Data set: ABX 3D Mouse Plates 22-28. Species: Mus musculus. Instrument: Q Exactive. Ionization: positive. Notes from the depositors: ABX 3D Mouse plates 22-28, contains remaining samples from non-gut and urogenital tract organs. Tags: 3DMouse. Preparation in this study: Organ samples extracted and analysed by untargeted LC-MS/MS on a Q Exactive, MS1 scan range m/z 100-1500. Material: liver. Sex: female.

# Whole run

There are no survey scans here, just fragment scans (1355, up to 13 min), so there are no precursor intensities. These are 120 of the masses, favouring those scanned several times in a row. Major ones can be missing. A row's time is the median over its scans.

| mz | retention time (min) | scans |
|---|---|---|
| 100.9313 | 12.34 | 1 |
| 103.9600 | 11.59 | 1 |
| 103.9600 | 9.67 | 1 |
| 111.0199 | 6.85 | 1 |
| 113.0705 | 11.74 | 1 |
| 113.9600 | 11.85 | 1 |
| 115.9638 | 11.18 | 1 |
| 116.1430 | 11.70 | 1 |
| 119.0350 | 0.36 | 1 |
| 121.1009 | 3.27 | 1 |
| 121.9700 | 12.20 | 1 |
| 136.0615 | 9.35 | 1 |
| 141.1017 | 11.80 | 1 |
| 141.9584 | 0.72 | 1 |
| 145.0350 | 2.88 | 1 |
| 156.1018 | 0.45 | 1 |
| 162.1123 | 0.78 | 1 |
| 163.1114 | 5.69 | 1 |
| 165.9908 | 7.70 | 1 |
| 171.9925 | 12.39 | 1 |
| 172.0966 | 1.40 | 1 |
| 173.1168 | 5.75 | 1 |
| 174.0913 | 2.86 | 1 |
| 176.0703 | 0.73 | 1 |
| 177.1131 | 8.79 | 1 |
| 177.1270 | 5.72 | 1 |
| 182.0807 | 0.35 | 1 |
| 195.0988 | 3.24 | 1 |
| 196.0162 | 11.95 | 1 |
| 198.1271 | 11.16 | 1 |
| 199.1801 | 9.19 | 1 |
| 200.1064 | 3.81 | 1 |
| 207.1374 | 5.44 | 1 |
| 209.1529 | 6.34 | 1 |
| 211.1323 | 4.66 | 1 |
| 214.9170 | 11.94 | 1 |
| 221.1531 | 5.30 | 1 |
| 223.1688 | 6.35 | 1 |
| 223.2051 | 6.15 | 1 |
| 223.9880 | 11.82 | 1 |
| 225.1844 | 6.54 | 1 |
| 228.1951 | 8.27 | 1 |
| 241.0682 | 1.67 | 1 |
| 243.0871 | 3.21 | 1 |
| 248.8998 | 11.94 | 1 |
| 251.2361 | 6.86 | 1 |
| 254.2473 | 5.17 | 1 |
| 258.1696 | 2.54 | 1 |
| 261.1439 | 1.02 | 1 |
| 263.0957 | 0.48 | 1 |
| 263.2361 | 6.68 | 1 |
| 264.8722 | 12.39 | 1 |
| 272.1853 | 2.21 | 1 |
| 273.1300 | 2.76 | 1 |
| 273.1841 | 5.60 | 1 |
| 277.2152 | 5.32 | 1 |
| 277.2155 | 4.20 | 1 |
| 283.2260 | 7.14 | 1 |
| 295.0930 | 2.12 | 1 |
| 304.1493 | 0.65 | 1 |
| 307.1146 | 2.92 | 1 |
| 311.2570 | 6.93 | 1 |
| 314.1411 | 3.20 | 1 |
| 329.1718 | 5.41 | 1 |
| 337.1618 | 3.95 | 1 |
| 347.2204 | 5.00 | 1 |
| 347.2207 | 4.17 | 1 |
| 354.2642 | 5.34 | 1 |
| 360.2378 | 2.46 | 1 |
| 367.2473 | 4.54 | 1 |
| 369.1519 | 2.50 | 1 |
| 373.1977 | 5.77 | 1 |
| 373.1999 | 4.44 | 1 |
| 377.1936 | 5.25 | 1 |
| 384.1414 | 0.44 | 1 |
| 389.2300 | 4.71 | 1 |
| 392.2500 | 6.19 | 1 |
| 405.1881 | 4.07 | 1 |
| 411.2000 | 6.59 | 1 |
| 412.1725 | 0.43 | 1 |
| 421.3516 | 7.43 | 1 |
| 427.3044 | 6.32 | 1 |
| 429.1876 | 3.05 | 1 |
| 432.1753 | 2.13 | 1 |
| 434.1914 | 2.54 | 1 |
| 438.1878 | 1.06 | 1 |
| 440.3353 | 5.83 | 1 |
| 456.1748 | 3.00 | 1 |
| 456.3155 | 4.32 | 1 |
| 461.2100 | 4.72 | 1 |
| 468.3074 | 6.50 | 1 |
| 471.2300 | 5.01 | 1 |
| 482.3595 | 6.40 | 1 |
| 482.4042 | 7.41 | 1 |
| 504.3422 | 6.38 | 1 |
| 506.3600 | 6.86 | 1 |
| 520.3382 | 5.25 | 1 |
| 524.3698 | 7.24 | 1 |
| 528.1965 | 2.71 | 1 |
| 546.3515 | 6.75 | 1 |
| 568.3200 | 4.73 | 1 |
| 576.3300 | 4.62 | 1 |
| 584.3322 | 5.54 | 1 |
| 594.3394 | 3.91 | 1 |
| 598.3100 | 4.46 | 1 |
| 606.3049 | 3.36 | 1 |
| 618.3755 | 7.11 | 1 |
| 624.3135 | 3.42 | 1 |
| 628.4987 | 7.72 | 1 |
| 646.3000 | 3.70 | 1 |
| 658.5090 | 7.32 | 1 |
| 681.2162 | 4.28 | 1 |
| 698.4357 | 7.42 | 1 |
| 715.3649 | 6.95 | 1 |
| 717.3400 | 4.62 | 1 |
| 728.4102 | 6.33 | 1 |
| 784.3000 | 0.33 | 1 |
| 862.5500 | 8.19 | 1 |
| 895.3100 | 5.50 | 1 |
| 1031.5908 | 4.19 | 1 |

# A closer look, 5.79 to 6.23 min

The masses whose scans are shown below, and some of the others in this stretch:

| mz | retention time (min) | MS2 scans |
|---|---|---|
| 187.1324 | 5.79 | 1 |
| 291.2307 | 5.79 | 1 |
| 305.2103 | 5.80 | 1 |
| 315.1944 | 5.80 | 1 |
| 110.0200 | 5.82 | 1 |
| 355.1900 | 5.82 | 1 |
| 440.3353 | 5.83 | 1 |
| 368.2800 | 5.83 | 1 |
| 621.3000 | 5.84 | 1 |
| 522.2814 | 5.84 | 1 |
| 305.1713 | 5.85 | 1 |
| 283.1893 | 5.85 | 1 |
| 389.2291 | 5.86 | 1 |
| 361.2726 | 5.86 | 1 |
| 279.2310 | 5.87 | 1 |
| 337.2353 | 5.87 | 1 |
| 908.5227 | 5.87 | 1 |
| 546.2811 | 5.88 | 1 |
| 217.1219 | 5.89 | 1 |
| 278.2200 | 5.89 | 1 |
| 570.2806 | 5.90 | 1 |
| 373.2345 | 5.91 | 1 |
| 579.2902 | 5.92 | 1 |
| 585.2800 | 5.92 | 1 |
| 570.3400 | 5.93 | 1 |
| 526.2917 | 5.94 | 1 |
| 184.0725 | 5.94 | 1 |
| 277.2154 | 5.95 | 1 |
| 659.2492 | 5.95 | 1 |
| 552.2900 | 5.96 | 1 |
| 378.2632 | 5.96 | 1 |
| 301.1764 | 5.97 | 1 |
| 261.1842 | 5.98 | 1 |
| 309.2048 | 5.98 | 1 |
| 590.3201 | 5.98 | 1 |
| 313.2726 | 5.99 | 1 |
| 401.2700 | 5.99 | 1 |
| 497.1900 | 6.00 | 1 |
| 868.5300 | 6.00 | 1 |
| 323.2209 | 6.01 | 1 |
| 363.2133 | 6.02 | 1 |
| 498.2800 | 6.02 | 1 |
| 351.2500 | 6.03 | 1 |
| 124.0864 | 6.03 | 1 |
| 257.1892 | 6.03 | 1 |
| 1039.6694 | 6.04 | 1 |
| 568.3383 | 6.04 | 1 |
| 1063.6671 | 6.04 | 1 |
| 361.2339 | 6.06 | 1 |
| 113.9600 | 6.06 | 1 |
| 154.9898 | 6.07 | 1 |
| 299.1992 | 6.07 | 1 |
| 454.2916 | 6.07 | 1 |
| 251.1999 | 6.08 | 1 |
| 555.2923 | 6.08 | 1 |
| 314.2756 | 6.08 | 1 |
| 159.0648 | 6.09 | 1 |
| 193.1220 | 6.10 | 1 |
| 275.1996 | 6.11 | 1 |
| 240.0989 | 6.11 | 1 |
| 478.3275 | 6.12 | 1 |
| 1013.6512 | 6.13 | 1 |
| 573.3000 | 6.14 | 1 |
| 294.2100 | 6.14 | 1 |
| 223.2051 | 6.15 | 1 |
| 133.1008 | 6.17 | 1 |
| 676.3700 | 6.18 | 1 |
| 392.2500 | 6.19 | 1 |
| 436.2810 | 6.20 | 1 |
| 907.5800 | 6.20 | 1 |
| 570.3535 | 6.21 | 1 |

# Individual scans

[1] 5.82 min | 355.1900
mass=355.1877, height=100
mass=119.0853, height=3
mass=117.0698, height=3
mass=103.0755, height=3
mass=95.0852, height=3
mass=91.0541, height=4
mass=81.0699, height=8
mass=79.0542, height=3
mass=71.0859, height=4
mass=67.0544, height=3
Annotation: Ranked ion formulas (unconfirmed): C22H27O4+ 0.78. If C22H27O4+: fragments: 119.0853 C9H11+, 117.0698 C9H9+, 103.0755 C5H11O2+, 95.0852 C7H11+, 91.0541 C7H7+, 81.0699 C6H9+, 79.0542 C6H7+, 71.0859 C5H11+, 67.0544 C5H7+. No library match.

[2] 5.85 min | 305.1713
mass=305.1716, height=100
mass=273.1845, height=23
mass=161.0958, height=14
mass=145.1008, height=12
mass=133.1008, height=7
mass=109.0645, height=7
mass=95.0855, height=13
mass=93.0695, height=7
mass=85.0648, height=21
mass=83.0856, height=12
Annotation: C16H26NaO4+; most likely C16H26O4 as [M+Na]+. No structure assigned.
Assigned peaks: 83.0856 C6H11+; 85.0648 C5H9O+; 93.0695 C7H9+; 95.0855 C7H11+; 109.0645 C7H9O+ (loss of C9H17NaO3); 133.1008 C10H13+ (loss of C6H13NaO4); 145.1008 C11H13+; 161.0958 C11H13O+; 305.1716 C16H26NaO4+ precursor

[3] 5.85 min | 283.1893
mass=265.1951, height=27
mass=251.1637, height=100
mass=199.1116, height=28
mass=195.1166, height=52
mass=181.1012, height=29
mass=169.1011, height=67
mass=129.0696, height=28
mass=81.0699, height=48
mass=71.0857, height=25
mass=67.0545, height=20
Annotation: Comes out with scan 2, and the two masses fit one molecule, C16H26O4, as [M+Na]+ there and [M+H]+ here. That would make the ion C16H27O4+.
Assigned peaks: 67.0545 C5H7+; 71.0857 C5H11+; 81.0699 C6H9+; 129.0696 C10H9+; 169.1011 C13H13+; 181.1012 C14H13+; 195.1166 C15H15+; 199.1116 C14H15O+; 251.1637 C15H23O3+ (loss of CH4O)

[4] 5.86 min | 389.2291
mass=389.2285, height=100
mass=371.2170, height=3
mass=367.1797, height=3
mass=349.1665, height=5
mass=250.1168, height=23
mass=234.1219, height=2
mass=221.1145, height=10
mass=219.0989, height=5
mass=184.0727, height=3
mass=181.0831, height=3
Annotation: Tentatively the lipid FA 20:4;O3 methyl ester (C21H34O5, [M+Na]+).
Assigned peaks: 181.0831 C8H14NaO3+; 219.0989 C11H16NaO3+ (loss of C10H18O2); 221.1145 C11H18NaO3+ (loss of C10H16O2); 389.2285 C21H34NaO5+ precursor

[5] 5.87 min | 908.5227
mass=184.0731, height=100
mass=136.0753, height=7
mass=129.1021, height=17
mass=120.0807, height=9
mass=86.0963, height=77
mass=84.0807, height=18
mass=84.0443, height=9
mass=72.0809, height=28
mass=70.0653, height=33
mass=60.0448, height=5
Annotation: Low-mass fragments fit 136.0753 C8H10NO+, 129.1021 C6H13N2O+, 120.0807 C8H10N+, 86.0963 C5H12N+, 84.0807 C5H10N+, 84.0443 C4H6NO+, 72.0809 C4H10N+, 70.0653 C4H8N+, 60.0448 C2H6NO+. Formula: undetermined. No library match.

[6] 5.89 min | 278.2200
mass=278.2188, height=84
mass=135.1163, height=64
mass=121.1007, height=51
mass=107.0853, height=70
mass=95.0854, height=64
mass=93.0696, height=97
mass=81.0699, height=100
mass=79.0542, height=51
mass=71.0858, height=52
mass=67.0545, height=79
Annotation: Low-mass fragments fit 95.0854 C7H11+, 81.0699 C6H9+, 71.0858 C5H11+, 67.0545 C5H7+. Formula: undetermined. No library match.

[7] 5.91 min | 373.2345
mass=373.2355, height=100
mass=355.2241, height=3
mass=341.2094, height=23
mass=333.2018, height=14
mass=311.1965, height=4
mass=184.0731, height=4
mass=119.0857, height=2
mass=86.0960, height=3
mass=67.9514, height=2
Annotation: Neutral losses: H2O to 355.2241, CH4O to 341.2094. Low-mass fragments fit 119.0857 C9H11+, 86.0960 C5H12N+. Formula: undetermined. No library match.

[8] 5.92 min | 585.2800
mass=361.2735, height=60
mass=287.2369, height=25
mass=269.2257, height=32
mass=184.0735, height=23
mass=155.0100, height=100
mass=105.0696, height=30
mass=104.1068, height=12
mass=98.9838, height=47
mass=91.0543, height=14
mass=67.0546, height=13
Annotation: Tentatively the lipid LPI 20:4 (C29H49O12P, [M+H-2H2O]+).
Assigned peaks: 67.0546 C5H7+; 91.0543 C7H7+; 98.9838 H4O4P+; 105.0696 C8H9+; 155.0100 C3H8O5P+; 269.2257 C20H29+; 287.2369 C20H31O+; 361.2735 C23H37O3+

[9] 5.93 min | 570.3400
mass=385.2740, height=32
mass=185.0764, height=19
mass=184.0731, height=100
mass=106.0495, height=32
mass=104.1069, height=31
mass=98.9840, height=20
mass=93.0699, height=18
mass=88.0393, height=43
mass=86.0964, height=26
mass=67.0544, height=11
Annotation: Low-mass fragments fit 106.0495 C3H8NO3+, 104.1069 C5H14NO+, 93.0699 C7H9+, 88.0393 C3H6NO2+, 86.0964 C5H12N+, 67.0544 C5H7+. Formula: undetermined. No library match.

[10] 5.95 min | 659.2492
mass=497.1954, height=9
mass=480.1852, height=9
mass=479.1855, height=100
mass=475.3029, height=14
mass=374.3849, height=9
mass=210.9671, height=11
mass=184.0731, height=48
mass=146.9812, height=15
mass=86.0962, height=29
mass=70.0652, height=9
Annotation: Neutral losses: C6H12O6 to 479.1855. Low-mass fragments fit 86.0962 C5H12N+, 70.0652 C4H8N+. Formula: undetermined. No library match.

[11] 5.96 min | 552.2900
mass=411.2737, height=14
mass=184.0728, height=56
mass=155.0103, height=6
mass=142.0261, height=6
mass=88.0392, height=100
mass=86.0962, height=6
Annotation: Low-mass fragments fit 88.0392 C3H6NO2+, 86.0962 C5H12N+. Ranked ion formulas (unconfirmed): C27H42N3O9+ 0.25. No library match.

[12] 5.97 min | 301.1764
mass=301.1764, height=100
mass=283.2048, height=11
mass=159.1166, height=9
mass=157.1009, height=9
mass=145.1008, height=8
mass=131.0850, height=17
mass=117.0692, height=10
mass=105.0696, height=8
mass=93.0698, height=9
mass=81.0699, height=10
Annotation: Best ion formula, uncertain: C17H26NaO3+.
Assigned peaks: 81.0699 C6H9+; 93.0698 C7H9+; 105.0696 C8H9+ (loss of C9H17NaO3); 117.0692 C9H9+ (loss of C8H17NaO3); 131.0850 C10H11+ (loss of C7H15NaO3); 145.1008 C11H13+ (loss of C6H13NaO3); 157.1009 C12H13+; 159.1166 C12H15+ (loss of C5H11NaO3); 301.1764 C17H26NaO3+ precursor

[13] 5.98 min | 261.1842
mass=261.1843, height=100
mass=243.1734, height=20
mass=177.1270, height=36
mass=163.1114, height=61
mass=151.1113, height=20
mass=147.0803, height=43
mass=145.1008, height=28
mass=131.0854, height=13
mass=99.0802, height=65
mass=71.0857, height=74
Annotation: Tentatively the lipid FA 17:4;O (C17H26O3, [M+H-H2O]+).
Assigned peaks: 71.0857 C5H11+ (loss of C12H14O2); 99.0802 C6H11O+ (loss of C11H14O); 131.0854 C10H11+ (loss of C7H14O2); 145.1008 C11H13+ (loss of C6H12O2); 147.0803 C10H11O+ (loss of C7H14O); 151.1113 C10H15O+ (loss of C7H10O); 163.1114 C11H15O+ (loss of C6H10O); 177.1270 C12H17O+ (loss of C5H8O); 243.1734 C17H23O+ (loss of H2O); 261.1843 C17H25O2+ precursor

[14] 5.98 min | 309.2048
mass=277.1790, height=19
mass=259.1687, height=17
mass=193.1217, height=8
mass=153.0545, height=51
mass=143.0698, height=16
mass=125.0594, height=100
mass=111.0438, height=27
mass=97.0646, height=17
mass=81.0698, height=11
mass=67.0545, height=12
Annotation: Best ion formula, uncertain: C18H29O4+.
Assigned peaks: 67.0545 C5H7+; 81.0698 C6H9+; 97.0646 C6H9O+; 111.0438 C6H7O2+ (loss of C12H22O2); 125.0594 C7H9O2+ (loss of C11H20O2); 143.0698 C7H11O3+ (loss of C11H18O); 153.0545 C8H9O3+ (loss of C10H20O); 193.1217 C12H17O2+ (loss of C6H12O2); 259.1687 C17H23O2+; 277.1790 C17H25O3+ (loss of CH4O)

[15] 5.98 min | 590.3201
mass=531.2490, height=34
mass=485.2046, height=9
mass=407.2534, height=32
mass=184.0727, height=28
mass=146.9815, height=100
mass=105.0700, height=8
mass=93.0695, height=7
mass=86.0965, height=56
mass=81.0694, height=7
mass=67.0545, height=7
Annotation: Tentatively the lipid LPC 22:6 (C30H50NO7P, [M+Na]+).
Assigned peaks: 67.0545 C5H7+; 81.0694 C6H9+; 86.0965 C5H12N+; 93.0695 C7H9+; 105.0700 C8H9+; 146.9815 C2H5NaO4P+; 531.2490 C27H41NaO7P+ (loss of C3H9N)

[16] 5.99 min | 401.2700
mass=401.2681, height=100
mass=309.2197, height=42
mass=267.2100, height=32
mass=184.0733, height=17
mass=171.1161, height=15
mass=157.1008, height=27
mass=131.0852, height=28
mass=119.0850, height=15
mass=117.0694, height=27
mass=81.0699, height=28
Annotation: Low-mass fragments fit 171.1161 C13H15+, 157.1008 C12H13+, 131.0852 C10H11+, 119.0850 C9H11+, 117.0694 C9H9+, 81.0699 C6H9+. Formula: undetermined. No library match.

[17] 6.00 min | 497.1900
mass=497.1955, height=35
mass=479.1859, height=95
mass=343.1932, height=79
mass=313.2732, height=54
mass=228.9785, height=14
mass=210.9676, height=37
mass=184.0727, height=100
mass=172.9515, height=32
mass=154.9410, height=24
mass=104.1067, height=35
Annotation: Low-mass fragments fit 104.1067 C5H14NO+. Formula: undetermined. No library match.

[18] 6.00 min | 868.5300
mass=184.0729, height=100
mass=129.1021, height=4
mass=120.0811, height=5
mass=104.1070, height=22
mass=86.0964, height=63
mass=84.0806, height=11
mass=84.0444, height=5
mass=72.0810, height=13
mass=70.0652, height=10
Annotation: Low-mass fragments fit 104.1070 C5H14NO+, 86.0964 C5H12N+, 84.0806 C5H10N+, 84.0444 C4H6NO+, 72.0810 C4H10N+, 70.0652 C4H8N+. Formula: undetermined. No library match.

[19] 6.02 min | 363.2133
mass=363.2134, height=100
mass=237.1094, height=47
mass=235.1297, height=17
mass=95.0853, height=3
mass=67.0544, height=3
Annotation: C19H32NaO5+; most likely C19H32O5 as [M+Na]+. No structure assigned.
Assigned peaks: 67.0544 C5H7+; 95.0853 C7H11+; 235.1297 C12H20NaO3+ (loss of C7H12O2); 237.1094 C11H18NaO4+ (loss of C8H14O); 363.2134 C19H32NaO5+ precursor

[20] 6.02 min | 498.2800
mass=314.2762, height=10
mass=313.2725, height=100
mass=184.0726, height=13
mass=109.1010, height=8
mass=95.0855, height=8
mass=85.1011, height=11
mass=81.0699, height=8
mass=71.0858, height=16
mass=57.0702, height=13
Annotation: Likely the lipid LPS 16:0 (C22H44NO9P, [M+H]+).
Assigned peaks: 57.0702 C4H9+; 71.0858 C5H11+; 81.0699 C6H9+; 85.1011 C6H13+; 95.0855 C7H11+; 109.1010 C8H13+; 184.0726 C5H15NO4P+; 313.2725 C19H37O3+ (loss of C3H8NO6P)

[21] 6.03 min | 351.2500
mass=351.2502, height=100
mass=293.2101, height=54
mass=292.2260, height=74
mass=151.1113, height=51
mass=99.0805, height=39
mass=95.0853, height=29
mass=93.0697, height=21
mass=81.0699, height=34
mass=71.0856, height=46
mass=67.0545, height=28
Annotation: Low-mass fragments fit 151.1113 C10H15O+, 99.0805 C6H11O+, 95.0853 C7H11+, 93.0697 C7H9+, 81.0699 C6H9+, 71.0856 C5H11+, 67.0545 C5H7+. Formula: undetermined. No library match.

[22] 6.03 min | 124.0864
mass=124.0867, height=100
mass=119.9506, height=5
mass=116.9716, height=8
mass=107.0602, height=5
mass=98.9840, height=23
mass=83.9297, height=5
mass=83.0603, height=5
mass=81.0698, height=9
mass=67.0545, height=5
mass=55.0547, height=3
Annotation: C6H10N3+; most likely C6H9N3 as [M+H]+. No structure assigned.

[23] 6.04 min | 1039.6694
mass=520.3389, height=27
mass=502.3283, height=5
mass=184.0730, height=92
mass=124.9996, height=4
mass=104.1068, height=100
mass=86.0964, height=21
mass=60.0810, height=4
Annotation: Best ion formula, uncertain: C52H101N2O14P2+. Likely class: Glycerophospholipids.
Assigned peaks: 60.0810 C3H10N+; 86.0964 C5H12N+; 104.1068 C5H14NO+; 124.9996 C2H6O4P+; 184.0730 C5H15NO4P+; 502.3283 C26H49NO6P+

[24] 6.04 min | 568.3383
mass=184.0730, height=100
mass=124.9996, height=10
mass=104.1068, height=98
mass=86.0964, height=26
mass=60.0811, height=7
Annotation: Elutes with scan 15, and the two masses fit one molecule, C30H50NO7P, as [M+Na]+ there and [M+H]+ here. Level 3: LPC 22:6 | C30H50NO7P | [M+H]+.
Assigned peaks: 60.0811 C3H10N+; 86.0964 C5H12N+; 104.1068 C5H14NO+; 124.9996 C2H6O4P+; 184.0730 C5H15NO4P+

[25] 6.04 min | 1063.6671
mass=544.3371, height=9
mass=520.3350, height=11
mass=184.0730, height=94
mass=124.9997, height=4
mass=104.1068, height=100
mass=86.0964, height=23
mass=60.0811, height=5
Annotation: Low-mass fragments fit 104.1068 C5H14NO+, 86.0964 C5H12N+. Formula: undetermined. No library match.

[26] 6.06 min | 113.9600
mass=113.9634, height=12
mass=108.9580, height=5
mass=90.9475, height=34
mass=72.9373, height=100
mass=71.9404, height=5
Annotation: Reads as inorganic or metal-containing ion.

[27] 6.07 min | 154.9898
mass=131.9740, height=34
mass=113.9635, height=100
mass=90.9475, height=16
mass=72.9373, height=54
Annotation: Reads as inorganic or metal-containing ion.

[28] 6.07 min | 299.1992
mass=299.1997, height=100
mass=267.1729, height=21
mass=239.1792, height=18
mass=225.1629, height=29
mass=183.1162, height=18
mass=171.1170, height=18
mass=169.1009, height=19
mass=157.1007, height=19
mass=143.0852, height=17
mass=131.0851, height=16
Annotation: Best ion formula, uncertain: C20H27O2+. A better scan would help confirm this.
Assigned peaks: 131.0851 C10H11+ (loss of C10H16O2); 143.0852 C11H11+ (loss of C9H16O2); 157.1007 C12H13+ (loss of C8H14O2); 169.1009 C13H13+ (loss of C7H14O2); 171.1170 C13H15+ (loss of C7H12O2); 183.1162 C14H15+ (loss of C6H12O2); 225.1629 C17H21+ (loss of C3H6O2); 239.1792 C18H23+ (loss of C2H4O2); 267.1729 C19H23O+ (loss of CH4O); 299.1997 C20H27O2+ precursor

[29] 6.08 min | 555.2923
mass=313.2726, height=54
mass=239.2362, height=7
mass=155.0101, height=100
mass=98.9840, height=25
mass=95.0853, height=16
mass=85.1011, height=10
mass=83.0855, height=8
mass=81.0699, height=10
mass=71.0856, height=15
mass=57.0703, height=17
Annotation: Likely the lipid LPI 16:0 (C25H49O12P, [M+H-H2O]+).
Assigned peaks: 57.0703 C4H9+; 71.0856 C5H11+; 81.0699 C6H9+; 83.0855 C6H11+; 85.1011 C6H13+; 95.0853 C7H11+; 98.9840 H4O4P+; 155.0101 C3H8O5P+; 239.2362 C16H31O+; 313.2726 C19H37O3+

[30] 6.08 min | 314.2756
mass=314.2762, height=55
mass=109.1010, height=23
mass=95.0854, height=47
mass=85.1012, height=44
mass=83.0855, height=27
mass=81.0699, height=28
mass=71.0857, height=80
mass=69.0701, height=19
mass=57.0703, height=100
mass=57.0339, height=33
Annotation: Tentatively the lipid MG 16:0 (C19H38O4, [M+H-H2O]+). The selected precursor is its M+1 isotope peak.

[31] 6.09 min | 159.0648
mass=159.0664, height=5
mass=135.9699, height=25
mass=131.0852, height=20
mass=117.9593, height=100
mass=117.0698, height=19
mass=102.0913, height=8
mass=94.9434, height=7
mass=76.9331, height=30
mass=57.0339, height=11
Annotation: Best ion formula, uncertain: C7H11O4+. A better scan would help confirm this. Much of the strong signal is not assigned to this ion.

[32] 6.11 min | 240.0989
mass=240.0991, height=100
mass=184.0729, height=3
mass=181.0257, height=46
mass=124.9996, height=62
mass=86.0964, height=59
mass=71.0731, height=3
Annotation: Tentatively C[N+](C)(C)CCOP(=O)(O)OCCC=O or a related isomer (C8H19NO5P, [M]+). Likely class: Organic phosphoric acids and derivatives.
Assigned peaks: 86.0964 C5H12N+ (loss of C3H7O5P); 124.9996 C2H6O4P+ (loss of C6H13NO); 181.0257 C5H10O5P+ (loss of C3H9N); 184.0729 C5H15NO4P+ (loss of C3H4O); 240.0991 C8H19NO5P+ precursor

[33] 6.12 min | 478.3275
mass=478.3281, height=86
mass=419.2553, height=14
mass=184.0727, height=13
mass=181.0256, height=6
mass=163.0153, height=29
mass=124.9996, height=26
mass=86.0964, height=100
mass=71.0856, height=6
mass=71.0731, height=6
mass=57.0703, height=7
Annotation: Likely the lipid LPC 16:0 (C24H50NO7P, [M+H-H2O]+).
Assigned peaks: 57.0703 C4H9+; 71.0856 C5H11+; 86.0964 C5H12N+; 124.9996 C2H6O4P+; 163.0153 C5H8O4P+; 181.0256 C5H10O5P+; 184.0727 C5H15NO4P+; 419.2553 C21H40O6P+ (loss of C3H9N); 478.3281 C24H49NO6P+ precursor

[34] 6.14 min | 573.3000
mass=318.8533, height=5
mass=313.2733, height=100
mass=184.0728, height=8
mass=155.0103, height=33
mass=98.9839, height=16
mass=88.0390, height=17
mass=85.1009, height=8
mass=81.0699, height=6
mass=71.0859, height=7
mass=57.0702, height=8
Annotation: Low-mass fragments fit 88.0390 C3H6NO2+, 85.1009 C6H13+, 81.0699 C6H9+, 71.0859 C5H11+, 57.0702 C4H9+. Formula: undetermined. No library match.

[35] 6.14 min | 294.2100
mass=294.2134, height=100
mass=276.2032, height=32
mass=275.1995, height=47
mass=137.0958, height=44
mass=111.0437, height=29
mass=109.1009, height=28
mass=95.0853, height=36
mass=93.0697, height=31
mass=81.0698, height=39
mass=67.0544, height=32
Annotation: Low-mass fragments fit 93.0697 C7H9+, 81.0698 C6H9+, 67.0544 C5H7+. Formula: undetermined. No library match.

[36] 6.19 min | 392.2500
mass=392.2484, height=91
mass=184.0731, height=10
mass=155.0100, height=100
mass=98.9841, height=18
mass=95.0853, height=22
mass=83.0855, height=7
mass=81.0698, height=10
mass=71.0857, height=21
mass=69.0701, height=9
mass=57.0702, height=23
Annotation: Low-mass fragments fit 95.0853 C7H11+, 83.0855 C6H11+, 81.0698 C6H9+, 71.0857 C5H11+, 69.0701 C5H9+, 57.0702 C4H9+. Formula: undetermined. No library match.

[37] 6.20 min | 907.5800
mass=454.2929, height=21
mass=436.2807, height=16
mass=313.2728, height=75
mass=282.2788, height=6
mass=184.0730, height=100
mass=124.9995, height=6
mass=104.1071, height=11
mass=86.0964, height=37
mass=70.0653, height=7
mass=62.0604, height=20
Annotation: Tentatively the lipid PE O-16:0 (C21H44NO7P, [2M+H]+). This ion alone may not settle the call.
Assigned peaks: 62.0604 C2H8NO+; 70.0653 C4H8N+; 86.0964 C5H12N+; 104.1071 C5H14NO+; 124.9995 C2H6O4P+; 184.0730 C5H15NO4P+; 282.2788 C18H36NO+; 313.2728 C19H37O3+; 436.2807 C21H43NO6P+

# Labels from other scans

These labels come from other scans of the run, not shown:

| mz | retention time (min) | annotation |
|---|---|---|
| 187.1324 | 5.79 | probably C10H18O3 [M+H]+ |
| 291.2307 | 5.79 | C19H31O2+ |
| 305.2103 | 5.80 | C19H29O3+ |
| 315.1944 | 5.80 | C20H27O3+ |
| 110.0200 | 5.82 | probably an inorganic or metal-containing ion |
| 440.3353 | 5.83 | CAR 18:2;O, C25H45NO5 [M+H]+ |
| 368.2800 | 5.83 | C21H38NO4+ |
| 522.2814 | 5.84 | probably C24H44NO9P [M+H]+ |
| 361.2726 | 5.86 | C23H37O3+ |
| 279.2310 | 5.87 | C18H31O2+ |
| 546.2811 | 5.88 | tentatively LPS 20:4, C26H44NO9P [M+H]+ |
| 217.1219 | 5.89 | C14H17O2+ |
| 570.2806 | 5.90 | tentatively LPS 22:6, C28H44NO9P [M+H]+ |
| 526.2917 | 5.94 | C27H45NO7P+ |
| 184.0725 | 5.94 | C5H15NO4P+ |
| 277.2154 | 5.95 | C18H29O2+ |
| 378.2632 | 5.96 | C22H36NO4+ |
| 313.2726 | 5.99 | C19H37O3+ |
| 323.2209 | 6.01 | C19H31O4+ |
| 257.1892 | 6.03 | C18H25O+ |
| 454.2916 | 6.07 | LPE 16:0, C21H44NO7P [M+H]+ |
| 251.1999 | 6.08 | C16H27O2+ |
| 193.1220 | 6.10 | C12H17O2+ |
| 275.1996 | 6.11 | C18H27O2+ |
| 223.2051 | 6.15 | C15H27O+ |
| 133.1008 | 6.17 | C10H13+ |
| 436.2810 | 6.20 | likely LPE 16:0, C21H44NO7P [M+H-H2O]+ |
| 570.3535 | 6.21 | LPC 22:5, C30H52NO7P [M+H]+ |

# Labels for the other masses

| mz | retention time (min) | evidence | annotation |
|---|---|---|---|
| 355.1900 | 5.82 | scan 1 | unknown |
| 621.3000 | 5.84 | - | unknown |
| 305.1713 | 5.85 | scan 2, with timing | probably [M+Na]+ of the molecule that gives 283.1893 (C16H26O4) |
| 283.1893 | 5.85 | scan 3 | probably C16H26O4 [M+H]+ |
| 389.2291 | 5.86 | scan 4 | tentatively FA 20:4;O3 methyl ester, C21H34O5 [M+Na]+ |
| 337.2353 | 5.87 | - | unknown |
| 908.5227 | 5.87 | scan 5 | unknown |
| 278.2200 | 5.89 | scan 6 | unknown |
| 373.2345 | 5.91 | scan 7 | unknown |
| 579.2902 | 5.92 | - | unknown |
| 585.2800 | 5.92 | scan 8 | tentatively LPI 20:4, C29H49O12P [M+H-2H2O]+ |
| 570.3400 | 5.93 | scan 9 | unknown |
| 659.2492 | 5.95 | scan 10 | unknown |
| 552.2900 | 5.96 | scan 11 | unknown |
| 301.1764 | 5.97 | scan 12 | tentatively C17H26NaO3+ |
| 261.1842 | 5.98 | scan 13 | tentatively FA 17:4;O, C17H26O3 [M+H-H2O]+ |
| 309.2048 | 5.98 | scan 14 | tentatively C18H29O4+ |
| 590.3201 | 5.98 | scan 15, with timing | probably [M+Na]+ of the molecule that gives 568.3383 (LPC 22:6) |
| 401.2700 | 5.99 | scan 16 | unknown |
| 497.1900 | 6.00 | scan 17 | unknown |
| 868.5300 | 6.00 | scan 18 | unknown |
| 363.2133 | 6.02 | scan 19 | probably C19H32O5 [M+Na]+ |
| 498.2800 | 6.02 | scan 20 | likely LPS 16:0, C22H44NO9P [M+H]+ |
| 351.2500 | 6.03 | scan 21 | unknown |
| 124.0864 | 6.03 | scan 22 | probably C6H9N3 [M+H]+ |
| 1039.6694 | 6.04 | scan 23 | tentatively C52H101N2O14P2+ |
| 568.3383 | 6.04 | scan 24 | LPC 22:6, C30H50NO7P [M+H]+ |
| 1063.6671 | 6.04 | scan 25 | unknown |
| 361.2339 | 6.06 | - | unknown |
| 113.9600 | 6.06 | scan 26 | probably an inorganic or metal-containing ion |
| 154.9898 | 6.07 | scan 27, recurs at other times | probably an inorganic or metal-containing ion (perhaps background, or a peak's tail) |
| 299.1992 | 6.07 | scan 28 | tentatively C20H27O2+ |
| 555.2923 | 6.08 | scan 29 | likely LPI 16:0, C25H49O12P [M+H-H2O]+ |
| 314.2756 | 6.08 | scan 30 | perhaps an isotope peak of C19H37O3+ |
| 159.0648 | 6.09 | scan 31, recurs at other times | tentatively C7H11O4+ (the spectrum may be mixed) (perhaps background, or a peak's tail) |
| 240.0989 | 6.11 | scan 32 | tentatively C[N+](C)(C)CCOP(=O)(O)OCCC=O or an isomer, C8H19NO5P [M]+ |
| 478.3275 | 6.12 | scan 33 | likely LPC 16:0, C24H50NO7P [M+H-H2O]+ |
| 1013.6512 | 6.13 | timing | probably [2M+Na]+ of the molecule that gives 478.3275 (likely LPC 16:0) |
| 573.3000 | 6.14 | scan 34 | unknown |
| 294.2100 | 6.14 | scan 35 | unknown |
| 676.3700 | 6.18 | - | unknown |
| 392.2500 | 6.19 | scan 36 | unknown |
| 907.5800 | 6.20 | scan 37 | tentatively PE O-16:0, C21H44NO7P [2M+H]+ |

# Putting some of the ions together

- At 5.85 min, 2 masses probably come from one molecule, C16H26O4: 283.1893 [M+H]+ and 305.1713 [M+Na]+.
- At 6.04 min, 2 masses probably come from one molecule, LPC 22:6 (C30H50NO7P): 568.3383 [M+H]+ and 590.3201 [M+Na]+.
- At 6.12 min, 2 masses probably come from one molecule, likely LPC 16:0 (C24H50NO7P): 478.3275 [M+H-H2O]+ and 1013.6512 [2M+Na]+.